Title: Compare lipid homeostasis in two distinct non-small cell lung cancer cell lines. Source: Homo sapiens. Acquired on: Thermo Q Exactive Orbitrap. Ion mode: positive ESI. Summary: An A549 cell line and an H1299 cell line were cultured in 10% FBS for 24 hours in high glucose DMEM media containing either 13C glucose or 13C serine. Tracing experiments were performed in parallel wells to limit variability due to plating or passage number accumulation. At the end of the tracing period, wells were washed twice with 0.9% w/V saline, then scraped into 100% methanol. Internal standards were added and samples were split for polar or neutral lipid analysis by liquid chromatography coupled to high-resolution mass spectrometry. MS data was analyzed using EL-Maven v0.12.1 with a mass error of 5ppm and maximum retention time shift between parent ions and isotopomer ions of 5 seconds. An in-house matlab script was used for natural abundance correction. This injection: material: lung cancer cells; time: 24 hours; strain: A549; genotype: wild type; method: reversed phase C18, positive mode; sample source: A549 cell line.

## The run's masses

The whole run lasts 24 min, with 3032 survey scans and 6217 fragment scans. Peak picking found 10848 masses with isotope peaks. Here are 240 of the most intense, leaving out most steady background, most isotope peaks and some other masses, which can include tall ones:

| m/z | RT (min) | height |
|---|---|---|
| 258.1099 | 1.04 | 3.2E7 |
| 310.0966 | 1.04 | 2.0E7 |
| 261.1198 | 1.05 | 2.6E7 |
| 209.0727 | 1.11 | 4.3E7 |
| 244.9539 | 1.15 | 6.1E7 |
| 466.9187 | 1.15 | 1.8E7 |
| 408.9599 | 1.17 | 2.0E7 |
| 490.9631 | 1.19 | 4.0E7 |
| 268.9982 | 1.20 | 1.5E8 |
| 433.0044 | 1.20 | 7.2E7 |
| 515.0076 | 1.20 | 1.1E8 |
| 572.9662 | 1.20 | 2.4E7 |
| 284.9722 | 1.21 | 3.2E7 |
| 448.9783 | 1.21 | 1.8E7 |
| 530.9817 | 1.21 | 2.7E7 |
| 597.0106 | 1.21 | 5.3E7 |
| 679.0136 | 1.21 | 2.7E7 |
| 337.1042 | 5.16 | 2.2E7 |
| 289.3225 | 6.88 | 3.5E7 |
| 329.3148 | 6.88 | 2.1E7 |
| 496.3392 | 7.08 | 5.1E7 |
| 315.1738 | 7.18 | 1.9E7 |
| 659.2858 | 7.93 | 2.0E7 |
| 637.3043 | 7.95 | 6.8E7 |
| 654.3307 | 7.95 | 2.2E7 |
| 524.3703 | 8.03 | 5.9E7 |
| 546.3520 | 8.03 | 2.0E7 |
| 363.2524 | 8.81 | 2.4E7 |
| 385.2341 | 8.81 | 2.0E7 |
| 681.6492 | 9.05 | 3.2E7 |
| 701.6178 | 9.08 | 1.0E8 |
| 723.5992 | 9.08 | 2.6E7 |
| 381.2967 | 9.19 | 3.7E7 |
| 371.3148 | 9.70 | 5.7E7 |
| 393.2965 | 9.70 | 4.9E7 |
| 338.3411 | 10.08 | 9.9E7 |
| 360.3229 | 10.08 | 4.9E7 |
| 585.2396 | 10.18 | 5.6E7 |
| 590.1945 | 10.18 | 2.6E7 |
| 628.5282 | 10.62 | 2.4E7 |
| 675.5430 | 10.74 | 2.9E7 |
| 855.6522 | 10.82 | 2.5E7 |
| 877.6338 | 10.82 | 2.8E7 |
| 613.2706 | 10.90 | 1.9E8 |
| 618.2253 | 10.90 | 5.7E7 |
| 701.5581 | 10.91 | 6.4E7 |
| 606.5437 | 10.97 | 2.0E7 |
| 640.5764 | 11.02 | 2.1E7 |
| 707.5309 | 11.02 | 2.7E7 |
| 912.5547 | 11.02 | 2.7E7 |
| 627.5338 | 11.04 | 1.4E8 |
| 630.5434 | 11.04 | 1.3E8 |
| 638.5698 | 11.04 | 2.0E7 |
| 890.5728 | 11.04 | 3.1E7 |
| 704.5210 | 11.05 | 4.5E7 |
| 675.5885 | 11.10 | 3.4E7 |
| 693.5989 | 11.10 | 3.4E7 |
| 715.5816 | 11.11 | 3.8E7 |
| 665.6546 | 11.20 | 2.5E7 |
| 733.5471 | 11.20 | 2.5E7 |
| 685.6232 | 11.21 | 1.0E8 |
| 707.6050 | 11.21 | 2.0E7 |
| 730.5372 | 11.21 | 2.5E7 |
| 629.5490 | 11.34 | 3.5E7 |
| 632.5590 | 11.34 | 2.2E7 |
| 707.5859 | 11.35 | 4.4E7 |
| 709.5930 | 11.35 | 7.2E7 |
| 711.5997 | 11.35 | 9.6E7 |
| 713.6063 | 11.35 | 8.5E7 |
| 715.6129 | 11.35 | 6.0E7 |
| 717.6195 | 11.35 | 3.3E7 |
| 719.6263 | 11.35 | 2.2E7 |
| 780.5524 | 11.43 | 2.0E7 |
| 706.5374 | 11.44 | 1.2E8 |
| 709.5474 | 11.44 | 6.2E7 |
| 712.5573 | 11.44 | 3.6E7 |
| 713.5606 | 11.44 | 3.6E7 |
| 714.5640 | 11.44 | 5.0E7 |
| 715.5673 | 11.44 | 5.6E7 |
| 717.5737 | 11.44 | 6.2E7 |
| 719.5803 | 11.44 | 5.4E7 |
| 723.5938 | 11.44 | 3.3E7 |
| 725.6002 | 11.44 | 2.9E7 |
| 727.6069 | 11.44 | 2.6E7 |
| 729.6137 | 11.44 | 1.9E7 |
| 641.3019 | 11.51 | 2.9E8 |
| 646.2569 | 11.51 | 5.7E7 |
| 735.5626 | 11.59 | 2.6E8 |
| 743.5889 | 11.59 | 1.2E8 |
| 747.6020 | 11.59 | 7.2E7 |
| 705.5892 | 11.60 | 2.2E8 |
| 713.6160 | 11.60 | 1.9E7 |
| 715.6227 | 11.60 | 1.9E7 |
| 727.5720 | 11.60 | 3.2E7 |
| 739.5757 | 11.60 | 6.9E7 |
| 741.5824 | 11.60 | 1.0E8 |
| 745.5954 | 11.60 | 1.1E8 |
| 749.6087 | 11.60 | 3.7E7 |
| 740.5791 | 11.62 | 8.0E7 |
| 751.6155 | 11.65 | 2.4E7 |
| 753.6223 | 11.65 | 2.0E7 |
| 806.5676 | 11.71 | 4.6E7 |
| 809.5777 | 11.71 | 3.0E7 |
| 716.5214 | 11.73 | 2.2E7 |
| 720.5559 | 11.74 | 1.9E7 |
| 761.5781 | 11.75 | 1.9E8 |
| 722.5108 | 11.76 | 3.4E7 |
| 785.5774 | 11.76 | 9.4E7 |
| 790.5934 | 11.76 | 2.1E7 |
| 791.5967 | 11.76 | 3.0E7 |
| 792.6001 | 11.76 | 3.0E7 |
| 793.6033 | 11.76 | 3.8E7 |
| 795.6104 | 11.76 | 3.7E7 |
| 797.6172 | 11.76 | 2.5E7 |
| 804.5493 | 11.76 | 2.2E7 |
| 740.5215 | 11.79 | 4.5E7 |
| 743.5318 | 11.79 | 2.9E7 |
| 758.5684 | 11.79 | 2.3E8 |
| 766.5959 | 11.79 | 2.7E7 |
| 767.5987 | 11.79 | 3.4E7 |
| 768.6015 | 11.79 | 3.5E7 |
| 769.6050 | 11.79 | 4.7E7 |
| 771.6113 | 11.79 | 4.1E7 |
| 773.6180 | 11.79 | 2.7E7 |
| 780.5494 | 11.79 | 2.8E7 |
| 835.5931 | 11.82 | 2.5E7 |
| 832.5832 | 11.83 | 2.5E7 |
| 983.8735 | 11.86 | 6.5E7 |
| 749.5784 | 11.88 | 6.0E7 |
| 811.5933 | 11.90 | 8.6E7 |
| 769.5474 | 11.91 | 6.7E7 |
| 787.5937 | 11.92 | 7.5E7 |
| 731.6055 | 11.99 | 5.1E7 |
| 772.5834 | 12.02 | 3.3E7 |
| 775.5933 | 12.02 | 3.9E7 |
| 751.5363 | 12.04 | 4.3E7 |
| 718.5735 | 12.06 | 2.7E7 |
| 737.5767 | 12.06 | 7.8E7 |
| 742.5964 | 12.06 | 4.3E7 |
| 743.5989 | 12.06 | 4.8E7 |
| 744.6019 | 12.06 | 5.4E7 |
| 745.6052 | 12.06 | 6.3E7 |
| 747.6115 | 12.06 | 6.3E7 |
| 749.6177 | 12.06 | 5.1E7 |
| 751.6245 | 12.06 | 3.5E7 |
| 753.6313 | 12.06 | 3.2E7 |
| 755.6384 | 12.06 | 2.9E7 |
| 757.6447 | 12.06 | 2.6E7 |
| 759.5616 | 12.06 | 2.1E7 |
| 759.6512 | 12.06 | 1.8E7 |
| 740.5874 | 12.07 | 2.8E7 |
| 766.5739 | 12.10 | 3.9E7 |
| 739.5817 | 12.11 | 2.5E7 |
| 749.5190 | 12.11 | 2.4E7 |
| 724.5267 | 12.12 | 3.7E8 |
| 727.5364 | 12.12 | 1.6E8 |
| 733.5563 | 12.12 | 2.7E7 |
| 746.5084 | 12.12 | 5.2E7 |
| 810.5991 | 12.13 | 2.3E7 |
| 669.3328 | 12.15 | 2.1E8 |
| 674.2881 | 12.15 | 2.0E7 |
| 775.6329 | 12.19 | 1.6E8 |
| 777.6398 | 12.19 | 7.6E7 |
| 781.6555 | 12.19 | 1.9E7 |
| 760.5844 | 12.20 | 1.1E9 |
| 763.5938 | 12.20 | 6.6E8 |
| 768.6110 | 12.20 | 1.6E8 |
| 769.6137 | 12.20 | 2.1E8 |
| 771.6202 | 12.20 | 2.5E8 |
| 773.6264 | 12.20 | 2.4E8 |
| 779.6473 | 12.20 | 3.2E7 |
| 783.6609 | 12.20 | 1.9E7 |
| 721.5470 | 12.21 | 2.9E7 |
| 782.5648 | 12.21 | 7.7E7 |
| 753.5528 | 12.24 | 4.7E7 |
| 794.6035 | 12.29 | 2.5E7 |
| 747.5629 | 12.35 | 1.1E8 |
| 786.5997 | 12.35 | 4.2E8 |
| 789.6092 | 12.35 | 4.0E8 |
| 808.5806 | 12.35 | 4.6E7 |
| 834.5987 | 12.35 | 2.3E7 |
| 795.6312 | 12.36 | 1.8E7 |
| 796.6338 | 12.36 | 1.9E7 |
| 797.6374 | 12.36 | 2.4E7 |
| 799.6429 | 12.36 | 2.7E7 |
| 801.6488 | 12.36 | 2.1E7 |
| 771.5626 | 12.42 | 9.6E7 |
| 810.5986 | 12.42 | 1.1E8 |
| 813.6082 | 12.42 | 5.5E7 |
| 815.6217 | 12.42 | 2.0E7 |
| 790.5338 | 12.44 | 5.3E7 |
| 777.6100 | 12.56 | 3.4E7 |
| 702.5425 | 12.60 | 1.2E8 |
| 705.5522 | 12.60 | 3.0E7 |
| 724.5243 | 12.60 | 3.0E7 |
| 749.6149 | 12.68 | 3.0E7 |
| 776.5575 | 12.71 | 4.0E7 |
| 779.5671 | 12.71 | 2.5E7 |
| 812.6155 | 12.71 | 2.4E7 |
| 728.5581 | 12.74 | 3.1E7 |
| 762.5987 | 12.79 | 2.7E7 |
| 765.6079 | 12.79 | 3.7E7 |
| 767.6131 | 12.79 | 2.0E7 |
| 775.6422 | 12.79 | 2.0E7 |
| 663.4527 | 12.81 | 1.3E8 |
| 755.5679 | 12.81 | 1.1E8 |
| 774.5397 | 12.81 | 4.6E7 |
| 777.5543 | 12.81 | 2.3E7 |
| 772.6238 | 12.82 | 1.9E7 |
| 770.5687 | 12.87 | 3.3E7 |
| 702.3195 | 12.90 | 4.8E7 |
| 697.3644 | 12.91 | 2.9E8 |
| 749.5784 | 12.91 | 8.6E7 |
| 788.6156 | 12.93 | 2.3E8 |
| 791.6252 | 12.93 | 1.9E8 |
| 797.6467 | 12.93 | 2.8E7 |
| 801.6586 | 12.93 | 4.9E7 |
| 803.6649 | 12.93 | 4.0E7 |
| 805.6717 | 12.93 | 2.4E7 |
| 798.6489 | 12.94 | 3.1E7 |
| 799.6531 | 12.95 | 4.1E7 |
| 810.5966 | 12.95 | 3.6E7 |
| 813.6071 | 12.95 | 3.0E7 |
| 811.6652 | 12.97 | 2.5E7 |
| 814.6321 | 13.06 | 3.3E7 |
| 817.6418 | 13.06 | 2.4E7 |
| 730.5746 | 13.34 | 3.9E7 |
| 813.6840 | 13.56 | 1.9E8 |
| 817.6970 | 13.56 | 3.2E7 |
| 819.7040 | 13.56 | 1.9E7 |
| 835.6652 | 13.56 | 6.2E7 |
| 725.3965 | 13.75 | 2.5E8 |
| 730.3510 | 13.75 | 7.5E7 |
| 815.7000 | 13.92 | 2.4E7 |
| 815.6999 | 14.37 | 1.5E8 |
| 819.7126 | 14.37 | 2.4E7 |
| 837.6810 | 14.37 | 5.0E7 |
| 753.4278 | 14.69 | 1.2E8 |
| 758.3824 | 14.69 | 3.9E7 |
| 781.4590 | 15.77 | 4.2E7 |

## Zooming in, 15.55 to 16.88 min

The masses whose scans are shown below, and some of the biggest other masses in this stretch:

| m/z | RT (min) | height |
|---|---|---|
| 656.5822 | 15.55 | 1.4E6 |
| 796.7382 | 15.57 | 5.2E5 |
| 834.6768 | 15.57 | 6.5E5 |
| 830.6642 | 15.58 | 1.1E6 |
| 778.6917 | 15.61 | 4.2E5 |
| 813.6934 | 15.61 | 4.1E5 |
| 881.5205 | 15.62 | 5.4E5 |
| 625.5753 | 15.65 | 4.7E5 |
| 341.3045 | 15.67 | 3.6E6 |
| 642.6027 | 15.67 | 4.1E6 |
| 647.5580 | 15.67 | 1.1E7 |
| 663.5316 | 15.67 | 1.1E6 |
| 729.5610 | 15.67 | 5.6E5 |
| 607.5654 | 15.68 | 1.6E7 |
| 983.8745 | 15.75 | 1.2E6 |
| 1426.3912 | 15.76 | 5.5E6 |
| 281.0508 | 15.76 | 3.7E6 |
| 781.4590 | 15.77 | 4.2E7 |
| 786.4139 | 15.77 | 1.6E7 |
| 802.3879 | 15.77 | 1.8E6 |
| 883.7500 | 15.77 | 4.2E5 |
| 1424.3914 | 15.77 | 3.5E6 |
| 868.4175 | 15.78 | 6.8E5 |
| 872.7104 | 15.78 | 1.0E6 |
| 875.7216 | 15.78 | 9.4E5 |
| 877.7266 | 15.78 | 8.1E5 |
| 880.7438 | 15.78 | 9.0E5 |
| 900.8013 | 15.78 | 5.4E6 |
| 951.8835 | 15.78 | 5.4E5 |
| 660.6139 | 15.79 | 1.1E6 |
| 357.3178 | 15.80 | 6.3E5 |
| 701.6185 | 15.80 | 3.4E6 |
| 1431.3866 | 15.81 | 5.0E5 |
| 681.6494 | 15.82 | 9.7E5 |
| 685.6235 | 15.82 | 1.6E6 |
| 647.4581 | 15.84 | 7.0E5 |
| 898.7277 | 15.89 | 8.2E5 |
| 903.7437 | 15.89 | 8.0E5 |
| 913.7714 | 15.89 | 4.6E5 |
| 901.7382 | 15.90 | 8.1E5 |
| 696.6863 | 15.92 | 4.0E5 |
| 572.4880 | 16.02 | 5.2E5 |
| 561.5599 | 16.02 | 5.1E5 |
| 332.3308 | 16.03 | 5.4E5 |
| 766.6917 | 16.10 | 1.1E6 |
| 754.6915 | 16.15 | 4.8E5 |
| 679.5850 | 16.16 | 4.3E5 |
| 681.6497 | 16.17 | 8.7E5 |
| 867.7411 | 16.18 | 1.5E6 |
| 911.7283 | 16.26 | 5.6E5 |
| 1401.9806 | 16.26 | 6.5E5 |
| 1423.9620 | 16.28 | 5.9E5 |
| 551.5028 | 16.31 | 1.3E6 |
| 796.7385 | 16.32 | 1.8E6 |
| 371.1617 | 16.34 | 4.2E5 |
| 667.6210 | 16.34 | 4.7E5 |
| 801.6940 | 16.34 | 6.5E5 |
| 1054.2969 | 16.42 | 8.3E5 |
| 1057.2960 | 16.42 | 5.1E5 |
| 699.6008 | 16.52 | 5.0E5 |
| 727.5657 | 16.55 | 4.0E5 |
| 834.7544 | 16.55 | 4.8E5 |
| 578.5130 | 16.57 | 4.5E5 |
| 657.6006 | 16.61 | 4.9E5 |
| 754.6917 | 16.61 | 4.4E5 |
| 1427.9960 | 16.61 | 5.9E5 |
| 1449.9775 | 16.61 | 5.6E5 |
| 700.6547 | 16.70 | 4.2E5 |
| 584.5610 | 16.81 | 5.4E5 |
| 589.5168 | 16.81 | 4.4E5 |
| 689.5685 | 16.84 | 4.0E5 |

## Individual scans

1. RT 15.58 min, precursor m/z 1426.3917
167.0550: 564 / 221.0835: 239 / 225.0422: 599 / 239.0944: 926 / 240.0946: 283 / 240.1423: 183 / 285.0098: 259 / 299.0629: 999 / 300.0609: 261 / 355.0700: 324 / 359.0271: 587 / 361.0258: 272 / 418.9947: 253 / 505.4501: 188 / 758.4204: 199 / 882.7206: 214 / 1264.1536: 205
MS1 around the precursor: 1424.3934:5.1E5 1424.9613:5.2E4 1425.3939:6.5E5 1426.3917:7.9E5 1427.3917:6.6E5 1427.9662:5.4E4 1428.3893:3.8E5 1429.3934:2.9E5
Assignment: Reads as siloxane background ion.

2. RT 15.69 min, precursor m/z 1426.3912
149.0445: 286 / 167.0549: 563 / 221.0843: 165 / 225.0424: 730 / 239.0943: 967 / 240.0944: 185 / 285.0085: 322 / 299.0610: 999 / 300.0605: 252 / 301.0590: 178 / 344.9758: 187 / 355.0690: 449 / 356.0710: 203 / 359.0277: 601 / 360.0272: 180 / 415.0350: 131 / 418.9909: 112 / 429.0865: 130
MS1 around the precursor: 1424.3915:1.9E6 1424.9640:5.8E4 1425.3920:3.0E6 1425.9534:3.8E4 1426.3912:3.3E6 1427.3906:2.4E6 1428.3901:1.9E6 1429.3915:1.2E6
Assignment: Reads as siloxane background ion.

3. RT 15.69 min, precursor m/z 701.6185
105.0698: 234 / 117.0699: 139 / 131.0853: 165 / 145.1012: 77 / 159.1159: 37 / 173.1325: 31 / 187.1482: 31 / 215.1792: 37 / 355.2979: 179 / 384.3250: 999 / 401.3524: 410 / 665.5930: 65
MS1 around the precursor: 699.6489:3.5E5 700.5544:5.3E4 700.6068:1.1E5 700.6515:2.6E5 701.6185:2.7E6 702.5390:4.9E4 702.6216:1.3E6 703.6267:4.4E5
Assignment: Ion formula probably C44H81N2O4+.
Annotated peaks:
  105.0698 C8H9+
  117.0699 C9H9+
  131.0853 C10H11+
  145.1012 C11H13+
  355.2979 C25H39O+
  384.3250 C26H42NO+
  401.3524 C26H45N2O+
Chance of each structure for C44H80N2O4 [M+H]+:
  CCCCCCC(O)CCCCCCCCCCC(=O)NCc1cccc(CNC(=O)CCCCCCCCCCC(O)CCCCCC)c1 47%
  other 53%

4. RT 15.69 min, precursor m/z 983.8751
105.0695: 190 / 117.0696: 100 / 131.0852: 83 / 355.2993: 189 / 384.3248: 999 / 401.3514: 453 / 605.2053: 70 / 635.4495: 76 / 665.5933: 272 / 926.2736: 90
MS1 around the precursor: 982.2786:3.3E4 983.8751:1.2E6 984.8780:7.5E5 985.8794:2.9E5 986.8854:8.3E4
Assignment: Small ions: 131.0852 C10H11+, 117.0696 C9H9+, 105.0695 C8H9+.

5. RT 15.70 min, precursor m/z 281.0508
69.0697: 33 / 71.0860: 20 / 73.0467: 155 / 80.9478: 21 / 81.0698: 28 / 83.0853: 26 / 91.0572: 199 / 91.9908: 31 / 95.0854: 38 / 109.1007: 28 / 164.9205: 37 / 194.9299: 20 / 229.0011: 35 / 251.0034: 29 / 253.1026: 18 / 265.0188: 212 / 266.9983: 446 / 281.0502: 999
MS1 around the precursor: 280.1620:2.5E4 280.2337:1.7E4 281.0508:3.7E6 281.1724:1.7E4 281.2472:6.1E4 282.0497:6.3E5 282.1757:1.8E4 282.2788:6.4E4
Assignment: Reads as siloxane background ion.

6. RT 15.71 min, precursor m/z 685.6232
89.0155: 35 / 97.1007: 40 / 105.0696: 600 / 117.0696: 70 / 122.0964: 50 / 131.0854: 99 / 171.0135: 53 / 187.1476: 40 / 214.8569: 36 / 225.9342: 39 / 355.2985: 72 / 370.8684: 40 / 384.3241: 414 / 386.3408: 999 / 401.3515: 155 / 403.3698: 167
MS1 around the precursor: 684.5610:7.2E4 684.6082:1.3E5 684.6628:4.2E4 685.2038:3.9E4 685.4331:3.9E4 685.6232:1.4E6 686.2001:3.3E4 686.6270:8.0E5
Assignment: Ion formula probably C44H81N2O3+.
Annotated peaks:
  97.1007 C7H13+
  105.0696 C8H9+
  117.0696 C9H9+
  122.0964 C8H12N+
  131.0854 C10H11+
  187.1476 C14H19+
  355.2985 C25H39O+
  384.3241 C26H42NO+
  386.3408 C26H44NO+
  401.3515 C26H45N2O+
Chance of each structure for C44H80N2O3 [M+H]+:
  CCCCCCCCCCCCCCCCCC(=O)NCc1cccc(CNC(=O)CCCCCCCCCCC(O)CCCCCC)c1 15%
  CCCCCCCCCCCCCCCCCC(=O)NCc1ccc(CNC(=O)CCCCCCCCCCC(O)CCCCCC)cc1 (in silico) 4%
  other 81%

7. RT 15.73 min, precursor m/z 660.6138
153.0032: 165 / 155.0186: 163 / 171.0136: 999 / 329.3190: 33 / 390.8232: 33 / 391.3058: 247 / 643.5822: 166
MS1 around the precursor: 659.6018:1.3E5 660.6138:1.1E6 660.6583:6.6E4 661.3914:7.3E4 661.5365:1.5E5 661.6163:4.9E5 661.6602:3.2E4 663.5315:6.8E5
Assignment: Ion formula probably C39H82NO6+. This ion alone may not settle the call. Some main peaks are unassigned, so the spectrum may be mixed.

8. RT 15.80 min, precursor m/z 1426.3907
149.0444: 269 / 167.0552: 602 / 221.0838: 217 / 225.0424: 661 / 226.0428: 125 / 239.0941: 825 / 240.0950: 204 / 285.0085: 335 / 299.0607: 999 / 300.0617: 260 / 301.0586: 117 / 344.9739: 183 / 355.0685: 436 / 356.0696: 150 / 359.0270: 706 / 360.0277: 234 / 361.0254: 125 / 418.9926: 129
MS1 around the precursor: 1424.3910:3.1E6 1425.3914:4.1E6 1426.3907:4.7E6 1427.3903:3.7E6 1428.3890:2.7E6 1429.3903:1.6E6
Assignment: Reads as siloxane background ion.

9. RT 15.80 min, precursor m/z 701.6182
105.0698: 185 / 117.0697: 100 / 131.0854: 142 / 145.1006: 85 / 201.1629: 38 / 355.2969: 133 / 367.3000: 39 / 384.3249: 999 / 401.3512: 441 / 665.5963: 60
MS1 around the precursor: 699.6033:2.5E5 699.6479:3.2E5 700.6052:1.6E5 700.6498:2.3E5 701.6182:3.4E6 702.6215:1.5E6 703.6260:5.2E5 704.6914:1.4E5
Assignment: Ion formula probably C44H81N2O4+. Class: Fatty Acyls.
Annotated peaks:
  105.0698 C8H9+
  117.0697 C9H9+
  131.0854 C10H11+
  145.1006 C11H13+
  384.3249 C26H42NO+
  401.3512 C26H45N2O+
  665.5963 C44H77N2O2+ (loss of 2 H2O)
Chance of each structure for C44H80N2O4 [M+H]+:
  CCCCCCC(O)CCCCCCCCCCC(=O)NCc1cccc(CNC(=O)CCCCCCCCCCC(O)CCCCCC)c1 47%
  other 53%

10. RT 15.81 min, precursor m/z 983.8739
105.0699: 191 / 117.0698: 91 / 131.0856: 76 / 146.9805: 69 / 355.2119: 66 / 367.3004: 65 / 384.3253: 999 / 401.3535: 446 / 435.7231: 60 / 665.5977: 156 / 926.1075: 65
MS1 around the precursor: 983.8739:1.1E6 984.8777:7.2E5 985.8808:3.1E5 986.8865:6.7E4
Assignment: Small ions: 131.0856 C10H11+, 117.0698 C9H9+, 105.0699 C8H9+.

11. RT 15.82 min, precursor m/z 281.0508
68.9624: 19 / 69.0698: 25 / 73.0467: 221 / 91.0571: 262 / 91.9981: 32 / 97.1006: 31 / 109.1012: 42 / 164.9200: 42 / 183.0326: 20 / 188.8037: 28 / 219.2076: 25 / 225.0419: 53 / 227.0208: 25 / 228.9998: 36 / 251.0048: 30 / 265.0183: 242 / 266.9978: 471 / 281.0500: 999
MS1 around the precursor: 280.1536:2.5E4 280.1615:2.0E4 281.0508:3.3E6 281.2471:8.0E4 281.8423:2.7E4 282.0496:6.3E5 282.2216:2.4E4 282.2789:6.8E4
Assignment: Reads as siloxane background ion.

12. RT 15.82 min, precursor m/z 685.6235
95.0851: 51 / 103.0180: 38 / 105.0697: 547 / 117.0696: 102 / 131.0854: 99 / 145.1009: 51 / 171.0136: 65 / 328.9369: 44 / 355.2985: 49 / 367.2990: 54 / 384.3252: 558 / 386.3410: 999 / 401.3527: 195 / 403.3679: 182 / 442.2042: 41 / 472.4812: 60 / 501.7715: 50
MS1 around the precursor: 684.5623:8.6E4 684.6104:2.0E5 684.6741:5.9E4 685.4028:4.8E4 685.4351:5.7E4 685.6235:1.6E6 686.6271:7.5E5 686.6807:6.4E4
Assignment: Ion formula probably C44H81N2O3+.
Annotated peaks:
  95.0851 C7H11+
  105.0697 C8H9+
  117.0696 C9H9+
  131.0854 C10H11+
  145.1009 C11H13+
  355.2985 C25H39O+
  367.2990 C26H39O+
  384.3252 C26H42NO+
  386.3410 C26H44NO+
  401.3527 C26H45N2O+
  403.3679 C26H47N2O+
Chance of each structure for C44H80N2O3 [M+H]+:
  CCCCCCCCCCCCCCCCCC(=O)NCc1cccc(CNC(=O)CCCCCCCCCCC(O)CCCCCC)c1 15%
  CCCCCCCCCCCCCCCCCC(=O)NCc1ccc(CNC(=O)CCCCCCCCCCC(O)CCCCCC)cc1 (in silico) 4%
  other 81%

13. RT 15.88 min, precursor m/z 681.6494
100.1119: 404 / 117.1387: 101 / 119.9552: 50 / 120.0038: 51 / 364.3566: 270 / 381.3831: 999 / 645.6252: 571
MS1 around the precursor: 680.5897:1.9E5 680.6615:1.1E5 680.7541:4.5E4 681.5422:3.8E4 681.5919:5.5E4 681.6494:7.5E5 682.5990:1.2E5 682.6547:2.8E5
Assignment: C42H85N2O4+; most likely C42H84N2O4 as [M+H]+. No structure assigned. Class: Fatty Acyls.
Annotated peaks:
  100.1119 C6H14N+
  117.1387 C6H17N2+
  364.3566 C24H46NO+
  381.3831 C24H49N2O+
  645.6252 C42H81N2O2+ (loss of 2 H2O)

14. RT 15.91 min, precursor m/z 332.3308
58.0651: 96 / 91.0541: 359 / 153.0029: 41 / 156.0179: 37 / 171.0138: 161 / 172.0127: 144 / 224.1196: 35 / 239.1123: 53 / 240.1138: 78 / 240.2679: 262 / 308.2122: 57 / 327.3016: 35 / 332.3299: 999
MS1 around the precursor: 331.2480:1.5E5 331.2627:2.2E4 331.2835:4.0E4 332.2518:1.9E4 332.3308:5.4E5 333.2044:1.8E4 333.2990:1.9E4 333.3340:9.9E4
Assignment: [M]+ of C23H42N: Benzyl-dimethyl-tetradecylammonium, CCCCCCCCCCCCCC[N+](C)(C)Cc1ccccc1, or an isomer much like it. Class: Benzene and substituted derivatives.
Annotated peaks:
  58.0651 C3H8N+
  91.0541 C7H7+
  240.2679 C16H34N+ (loss of C7H8)
  332.3299 precursor
Chance of each structure for C23H42N [M]+:
  Benzyl-dimethyl-tetradecylammonium, CCCCCCCCCCCCCC[N+](C)(C)Cc1ccccc1 48%
  other 52%

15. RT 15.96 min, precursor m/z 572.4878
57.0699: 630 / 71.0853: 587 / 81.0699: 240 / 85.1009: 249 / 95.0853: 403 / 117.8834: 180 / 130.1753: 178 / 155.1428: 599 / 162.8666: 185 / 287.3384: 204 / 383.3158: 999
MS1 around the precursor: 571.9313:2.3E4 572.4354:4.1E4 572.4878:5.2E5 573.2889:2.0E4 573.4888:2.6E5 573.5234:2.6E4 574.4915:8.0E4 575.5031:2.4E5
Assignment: triacylglycerol; TG 30:0; C33H62O6; [M+NH4]+.
Annotated peaks:
  57.0699 C4H9+
  71.0853 C5H11+
  81.0699 C6H9+
  85.1009 C6H13+
  95.0853 C7H11+
  155.1428 C10H19O+
  383.3158 C23H43O4+

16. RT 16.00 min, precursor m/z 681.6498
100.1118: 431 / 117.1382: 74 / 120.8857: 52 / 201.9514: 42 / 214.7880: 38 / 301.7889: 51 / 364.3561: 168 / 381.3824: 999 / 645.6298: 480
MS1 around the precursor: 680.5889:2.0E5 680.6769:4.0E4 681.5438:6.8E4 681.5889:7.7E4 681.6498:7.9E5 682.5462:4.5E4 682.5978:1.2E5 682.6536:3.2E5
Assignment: C42H85N2O4+; most likely C42H84N2O4 as [M+H]+. No structure assigned.
Annotated peaks:
  100.1118 C6H14N+
  117.1382 C6H17N2+
  364.3561 C24H46NO+
  381.3824 C24H49N2O+
  645.6298 C42H81N2O2+ (loss of 2 H2O)

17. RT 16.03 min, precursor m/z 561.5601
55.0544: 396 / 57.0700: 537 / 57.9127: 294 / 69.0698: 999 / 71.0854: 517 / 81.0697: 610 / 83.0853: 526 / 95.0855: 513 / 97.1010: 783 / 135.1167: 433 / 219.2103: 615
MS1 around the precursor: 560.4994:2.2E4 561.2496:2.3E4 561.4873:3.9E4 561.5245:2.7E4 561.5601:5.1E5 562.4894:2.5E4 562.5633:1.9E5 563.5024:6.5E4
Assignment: Ion formula probably C38H73O2+.
Annotated peaks:
  55.0544 C4H7+
  57.0700 C4H9+
  69.0698 C5H9+
  71.0854 C5H11+
  81.0697 C6H9+
  83.0853 C6H11+
  95.0855 C7H11+
  97.1010 C7H13+
  135.1167 C10H15+
  219.2103 C16H27+

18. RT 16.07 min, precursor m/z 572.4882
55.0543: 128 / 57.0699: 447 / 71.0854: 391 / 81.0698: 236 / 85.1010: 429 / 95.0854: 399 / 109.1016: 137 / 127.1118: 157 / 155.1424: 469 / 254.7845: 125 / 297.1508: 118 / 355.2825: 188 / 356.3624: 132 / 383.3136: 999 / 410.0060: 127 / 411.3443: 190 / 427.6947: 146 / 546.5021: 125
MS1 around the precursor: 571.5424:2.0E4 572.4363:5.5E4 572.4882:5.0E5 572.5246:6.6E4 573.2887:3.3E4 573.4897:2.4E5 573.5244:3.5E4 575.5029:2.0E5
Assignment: Level 3: TG 30:0 | C33H62O6 | [M+NH4]+.
Annotated peaks:
  55.0543 C4H7+
  57.0699 C4H9+
  71.0854 C5H11+
  81.0698 C6H9+
  85.1010 C6H13+
  95.0854 C7H11+
  109.1016 C8H13+
  127.1118 C8H15O+
  155.1424 C10H19O+
  355.2825 C21H39O4+
  383.3136 C23H43O4+
  411.3443 C25H47O4+

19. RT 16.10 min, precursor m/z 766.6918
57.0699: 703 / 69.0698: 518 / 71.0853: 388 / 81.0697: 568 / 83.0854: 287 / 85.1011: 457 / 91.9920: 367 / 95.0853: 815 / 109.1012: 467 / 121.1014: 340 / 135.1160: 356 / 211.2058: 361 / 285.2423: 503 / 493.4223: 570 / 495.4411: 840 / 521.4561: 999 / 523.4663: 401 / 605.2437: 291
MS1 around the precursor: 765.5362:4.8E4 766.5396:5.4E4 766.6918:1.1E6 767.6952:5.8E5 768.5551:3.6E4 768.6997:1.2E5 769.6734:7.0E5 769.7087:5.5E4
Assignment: Level 3: TG 44:1 | C47H88O6 | [M+NH4]+.
Annotated peaks:
  57.0699 C4H9+
  69.0698 C5H9+
  71.0853 C5H11+
  81.0697 C6H9+
  83.0854 C6H11+
  85.1011 C6H13+
  95.0853 C7H11+
  109.1012 C8H13+
  121.1014 C9H13+
  135.1160 C10H15+
  211.2058 C14H27O+
  285.2423 C17H33O3+
  493.4223 C31H57O4+
  495.4411 C31H59O4+
  521.4561 C33H61O4+

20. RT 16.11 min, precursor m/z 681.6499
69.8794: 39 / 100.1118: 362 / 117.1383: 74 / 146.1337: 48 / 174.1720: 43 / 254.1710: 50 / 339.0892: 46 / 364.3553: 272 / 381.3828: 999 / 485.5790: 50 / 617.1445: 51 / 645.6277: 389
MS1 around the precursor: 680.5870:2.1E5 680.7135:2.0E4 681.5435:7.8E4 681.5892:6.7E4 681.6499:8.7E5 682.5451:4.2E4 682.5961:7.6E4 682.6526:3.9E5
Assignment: C42H85N2O4+; most likely C42H84N2O4 as [M+H]+. No structure assigned.
Annotated peaks:
  100.1118 C6H14N+
  117.1383 C6H17N2+
  364.3553 C24H46NO+
  381.3828 C24H49N2O+
  645.6277 C42H81N2O2+ (loss of 2 H2O)

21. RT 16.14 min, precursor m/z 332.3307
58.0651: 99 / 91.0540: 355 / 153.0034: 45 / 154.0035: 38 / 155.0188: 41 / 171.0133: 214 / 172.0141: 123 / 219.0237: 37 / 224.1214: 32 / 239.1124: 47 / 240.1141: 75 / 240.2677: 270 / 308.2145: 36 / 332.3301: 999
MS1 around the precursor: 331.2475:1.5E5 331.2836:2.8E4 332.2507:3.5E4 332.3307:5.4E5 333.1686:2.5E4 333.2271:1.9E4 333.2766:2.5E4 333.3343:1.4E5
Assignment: [M]+ of C23H42N: Benzyl-dimethyl-tetradecylammonium, CCCCCCCCCCCCCC[N+](C)(C)Cc1ccccc1, or an isomer much like it. Class: Benzene and substituted derivatives.
Annotated peaks:
  58.0651 C3H8N+
  91.0540 C7H7+
  240.2677 C16H34N+ (loss of C7H8)
  332.3301 precursor
Chance of each structure for C23H42N [M]+:
  Benzyl-dimethyl-tetradecylammonium, CCCCCCCCCCCCCC[N+](C)(C)Cc1ccccc1 48%
  other 52%

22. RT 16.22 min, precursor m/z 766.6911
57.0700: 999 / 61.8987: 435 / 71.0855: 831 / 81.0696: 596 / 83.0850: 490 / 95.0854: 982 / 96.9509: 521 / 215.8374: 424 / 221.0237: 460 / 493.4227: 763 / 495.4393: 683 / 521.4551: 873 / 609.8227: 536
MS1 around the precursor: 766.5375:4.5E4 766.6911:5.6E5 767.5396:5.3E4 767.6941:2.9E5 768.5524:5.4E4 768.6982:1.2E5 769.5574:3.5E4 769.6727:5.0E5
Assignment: Lipid: TG 44:1 (C47H88O6, [M+NH4]+).
Annotated peaks:
  57.0700 C4H9+
  71.0855 C5H11+
  81.0696 C6H9+
  83.0850 C6H11+
  95.0854 C7H11+
  493.4227 C31H57O4+
  495.4393 C31H59O4+
  521.4551 C33H61O4+

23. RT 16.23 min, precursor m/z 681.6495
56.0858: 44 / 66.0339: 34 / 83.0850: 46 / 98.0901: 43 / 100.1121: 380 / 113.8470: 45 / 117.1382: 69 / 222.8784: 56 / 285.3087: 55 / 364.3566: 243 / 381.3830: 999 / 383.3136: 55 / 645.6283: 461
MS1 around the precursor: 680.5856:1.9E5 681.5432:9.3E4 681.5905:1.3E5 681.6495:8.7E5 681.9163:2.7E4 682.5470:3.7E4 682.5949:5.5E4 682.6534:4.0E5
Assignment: C42H85N2O4+; most likely C42H84N2O4 as [M+H]+. No structure assigned. Class: Fatty Acyls.
Annotated peaks:
  83.0850 C6H11+
  100.1121 C6H14N+
  117.1382 C6H17N2+
  364.3566 C24H46NO+
  381.3830 C24H49N2O+
  383.3136 C23H43O4+
  645.6283 C42H81N2O2+ (loss of 2 H2O)

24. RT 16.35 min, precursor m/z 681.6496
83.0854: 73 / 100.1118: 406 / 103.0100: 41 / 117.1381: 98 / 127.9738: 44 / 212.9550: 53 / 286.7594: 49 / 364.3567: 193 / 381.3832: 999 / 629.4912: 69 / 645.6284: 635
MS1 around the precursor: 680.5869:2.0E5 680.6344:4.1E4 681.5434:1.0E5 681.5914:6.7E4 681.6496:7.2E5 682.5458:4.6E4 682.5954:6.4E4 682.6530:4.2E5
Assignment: C42H85N2O4+; most likely C42H84N2O4 as [M+H]+. No structure assigned. Class: Fatty Acyls.
Annotated peaks:
  83.0854 C6H11+
  100.1118 C6H14N+
  117.1381 C6H17N2+
  364.3567 C24H46NO+
  381.3832 C24H49N2O+
  645.6284 C42H81N2O2+ (loss of 2 H2O)

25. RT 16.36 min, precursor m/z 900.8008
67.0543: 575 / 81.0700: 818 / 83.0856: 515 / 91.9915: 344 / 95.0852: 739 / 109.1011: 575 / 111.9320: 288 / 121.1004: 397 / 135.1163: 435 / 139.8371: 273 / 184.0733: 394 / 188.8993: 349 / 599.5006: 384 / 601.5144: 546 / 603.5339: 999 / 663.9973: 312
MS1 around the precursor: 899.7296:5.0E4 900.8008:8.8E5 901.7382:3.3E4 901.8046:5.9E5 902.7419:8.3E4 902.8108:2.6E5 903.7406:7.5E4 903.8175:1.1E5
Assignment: Level 3: TG 54:4 | C57H102O6 | [M+NH4]+.
Annotated peaks:
  67.0543 C5H7+
  81.0700 C6H9+
  83.0856 C6H11+
  95.0852 C7H11+
  109.1011 C8H13+
  121.1004 C9H13+
  135.1163 C10H15+
  599.5006 C39H67O4+
  603.5339 C39H71O4+

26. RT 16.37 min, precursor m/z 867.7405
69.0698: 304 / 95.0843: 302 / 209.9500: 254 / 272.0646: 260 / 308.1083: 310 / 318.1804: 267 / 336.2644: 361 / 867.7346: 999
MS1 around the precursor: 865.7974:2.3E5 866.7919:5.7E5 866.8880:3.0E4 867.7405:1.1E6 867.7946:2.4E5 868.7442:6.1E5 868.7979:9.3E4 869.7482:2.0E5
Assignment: The ion is C54H100NaO6+. This ion alone may not settle the call.

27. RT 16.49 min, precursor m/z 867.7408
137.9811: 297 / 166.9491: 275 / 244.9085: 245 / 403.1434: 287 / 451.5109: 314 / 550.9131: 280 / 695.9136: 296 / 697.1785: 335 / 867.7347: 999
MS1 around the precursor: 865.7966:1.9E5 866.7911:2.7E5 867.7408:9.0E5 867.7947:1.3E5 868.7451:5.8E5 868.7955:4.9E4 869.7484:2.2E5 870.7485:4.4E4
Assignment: The ion is C54H100NaO6+. This ion alone may not settle the call. Some main peaks are unassigned, so the spectrum may be mixed.

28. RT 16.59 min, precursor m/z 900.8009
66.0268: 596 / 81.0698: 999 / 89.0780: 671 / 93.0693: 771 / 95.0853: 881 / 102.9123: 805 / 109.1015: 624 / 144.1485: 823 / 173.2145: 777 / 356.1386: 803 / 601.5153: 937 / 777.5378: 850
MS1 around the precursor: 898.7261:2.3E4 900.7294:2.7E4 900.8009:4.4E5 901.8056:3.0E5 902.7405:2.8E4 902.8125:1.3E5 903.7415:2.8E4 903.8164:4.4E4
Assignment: Ion formula probably C57H106NO6+.

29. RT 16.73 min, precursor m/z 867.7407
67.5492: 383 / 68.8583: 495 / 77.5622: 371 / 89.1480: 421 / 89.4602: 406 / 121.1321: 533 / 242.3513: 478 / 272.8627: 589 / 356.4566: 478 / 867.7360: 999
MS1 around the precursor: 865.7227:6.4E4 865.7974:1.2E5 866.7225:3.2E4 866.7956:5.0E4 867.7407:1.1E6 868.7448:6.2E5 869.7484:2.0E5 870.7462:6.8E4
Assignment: The ion is C54H100NaO6+. This ion alone may not settle the call. Some main peaks are unassigned, so the spectrum may be mixed.

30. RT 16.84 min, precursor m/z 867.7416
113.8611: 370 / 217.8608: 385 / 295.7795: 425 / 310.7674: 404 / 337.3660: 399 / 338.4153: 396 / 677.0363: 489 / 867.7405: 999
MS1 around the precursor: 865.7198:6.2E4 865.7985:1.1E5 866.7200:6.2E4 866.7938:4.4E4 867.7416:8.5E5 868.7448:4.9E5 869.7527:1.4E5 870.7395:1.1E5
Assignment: The ion is C54H100NaO6+. This ion alone may not settle the call. Some main peaks are unassigned, so the spectrum may be mixed.

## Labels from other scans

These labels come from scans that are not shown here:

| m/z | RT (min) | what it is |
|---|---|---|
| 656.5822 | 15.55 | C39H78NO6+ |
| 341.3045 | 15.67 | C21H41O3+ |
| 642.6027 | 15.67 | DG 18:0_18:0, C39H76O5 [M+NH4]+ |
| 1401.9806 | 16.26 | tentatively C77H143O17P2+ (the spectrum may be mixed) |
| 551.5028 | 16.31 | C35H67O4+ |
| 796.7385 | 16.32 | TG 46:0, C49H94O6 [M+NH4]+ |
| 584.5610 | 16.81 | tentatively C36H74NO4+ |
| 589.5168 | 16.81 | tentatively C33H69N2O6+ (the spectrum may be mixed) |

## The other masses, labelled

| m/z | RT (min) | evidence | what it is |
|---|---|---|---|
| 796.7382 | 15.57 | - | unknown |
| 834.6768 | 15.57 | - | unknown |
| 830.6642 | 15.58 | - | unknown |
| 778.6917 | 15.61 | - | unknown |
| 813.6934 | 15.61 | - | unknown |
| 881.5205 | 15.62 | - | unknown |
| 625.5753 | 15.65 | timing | probably [M+H]+ of the molecule that gives 642.6027 (DG 18:0_18:0) |
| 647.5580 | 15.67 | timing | probably [M+Na]+ of the molecule that gives 642.6027 (DG 18:0_18:0) |
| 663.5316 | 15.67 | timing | probably [M+K]+ of the molecule that gives 642.6027 (DG 18:0_18:0) |
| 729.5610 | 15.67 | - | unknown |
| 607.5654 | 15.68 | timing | probably [M+H-H2O]+ of the molecule that gives 642.6027 (DG 18:0_18:0) |
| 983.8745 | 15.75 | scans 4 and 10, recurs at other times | unknown (perhaps background, or a peak's tail) |
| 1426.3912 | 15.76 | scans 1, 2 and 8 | probably a siloxane background ion |
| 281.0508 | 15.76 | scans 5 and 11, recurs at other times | probably a siloxane background ion (perhaps background, or a peak's tail) |
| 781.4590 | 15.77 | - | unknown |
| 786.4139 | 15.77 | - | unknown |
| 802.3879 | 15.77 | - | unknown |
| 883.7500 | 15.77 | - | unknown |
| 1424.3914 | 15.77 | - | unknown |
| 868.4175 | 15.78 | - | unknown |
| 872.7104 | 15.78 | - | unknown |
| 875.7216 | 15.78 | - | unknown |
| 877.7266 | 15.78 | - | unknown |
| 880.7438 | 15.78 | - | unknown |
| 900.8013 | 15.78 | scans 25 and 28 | TG 54:4, C57H102O6 [M+NH4]+ |
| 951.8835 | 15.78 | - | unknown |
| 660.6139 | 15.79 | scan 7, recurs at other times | tentatively C39H82NO6+ (the spectrum may be mixed) (perhaps background, or a peak's tail) |
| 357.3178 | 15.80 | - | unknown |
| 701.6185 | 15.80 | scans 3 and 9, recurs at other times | tentatively C44H81N2O4+ (perhaps background, or a peak's tail) |
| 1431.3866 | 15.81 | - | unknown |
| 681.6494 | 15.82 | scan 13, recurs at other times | probably C42H84N2O4 [M+H]+ (perhaps background, or a peak's tail) |
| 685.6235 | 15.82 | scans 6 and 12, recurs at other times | tentatively C44H81N2O3+ (perhaps background, or a peak's tail) |
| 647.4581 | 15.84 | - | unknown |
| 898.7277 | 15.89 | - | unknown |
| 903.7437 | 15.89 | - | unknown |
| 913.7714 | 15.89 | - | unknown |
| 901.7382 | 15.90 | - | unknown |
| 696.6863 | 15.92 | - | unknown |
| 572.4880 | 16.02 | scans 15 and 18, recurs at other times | TG 30:0, C33H62O6 [M+NH4]+ (perhaps background, or a peak's tail) |
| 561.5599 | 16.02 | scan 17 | tentatively C38H73O2+ |
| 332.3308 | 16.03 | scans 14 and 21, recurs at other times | Benzyl-dimethyl-tetradecylammonium or an isomer, C23H42N [M]+, usually a lab contaminant (perhaps background, or a peak's tail) |
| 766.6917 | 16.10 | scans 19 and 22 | TG 44:1, C47H88O6 [M+NH4]+ |
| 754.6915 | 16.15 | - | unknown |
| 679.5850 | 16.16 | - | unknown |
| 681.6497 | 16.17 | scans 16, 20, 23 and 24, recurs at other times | probably C42H84N2O4 [M+H]+ (perhaps background, or a peak's tail) |
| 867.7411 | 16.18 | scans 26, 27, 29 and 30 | probably C54H100NaO6+ |
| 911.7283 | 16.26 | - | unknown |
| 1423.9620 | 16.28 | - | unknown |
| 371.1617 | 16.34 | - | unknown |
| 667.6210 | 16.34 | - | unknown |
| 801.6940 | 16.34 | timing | probably [M+Na]+ of the molecule that gives 796.7385 (TG 46:0) |
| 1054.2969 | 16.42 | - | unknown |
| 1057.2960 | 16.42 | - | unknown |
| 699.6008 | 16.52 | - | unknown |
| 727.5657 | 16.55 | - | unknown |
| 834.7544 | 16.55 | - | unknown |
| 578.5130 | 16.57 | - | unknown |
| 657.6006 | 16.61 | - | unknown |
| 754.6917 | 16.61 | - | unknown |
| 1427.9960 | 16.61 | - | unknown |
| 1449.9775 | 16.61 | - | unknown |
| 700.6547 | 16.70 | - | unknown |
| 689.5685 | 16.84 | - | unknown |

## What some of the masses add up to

- At 15.67 min, 5 masses probably come from one molecule, DG 18:0_18:0 (C39H76O5): 642.6027 [M+NH4]+, 625.5753 [M+H]+, 647.5580 [M+Na]+, 663.5316 [M+K]+ and 607.5654 [M+H-H2O]+.
- At 16.32 min, 2 masses probably come from one molecule, TG 46:0 (C49H94O6): 796.7385 [M+NH4]+ and 801.6940 [M+Na]+.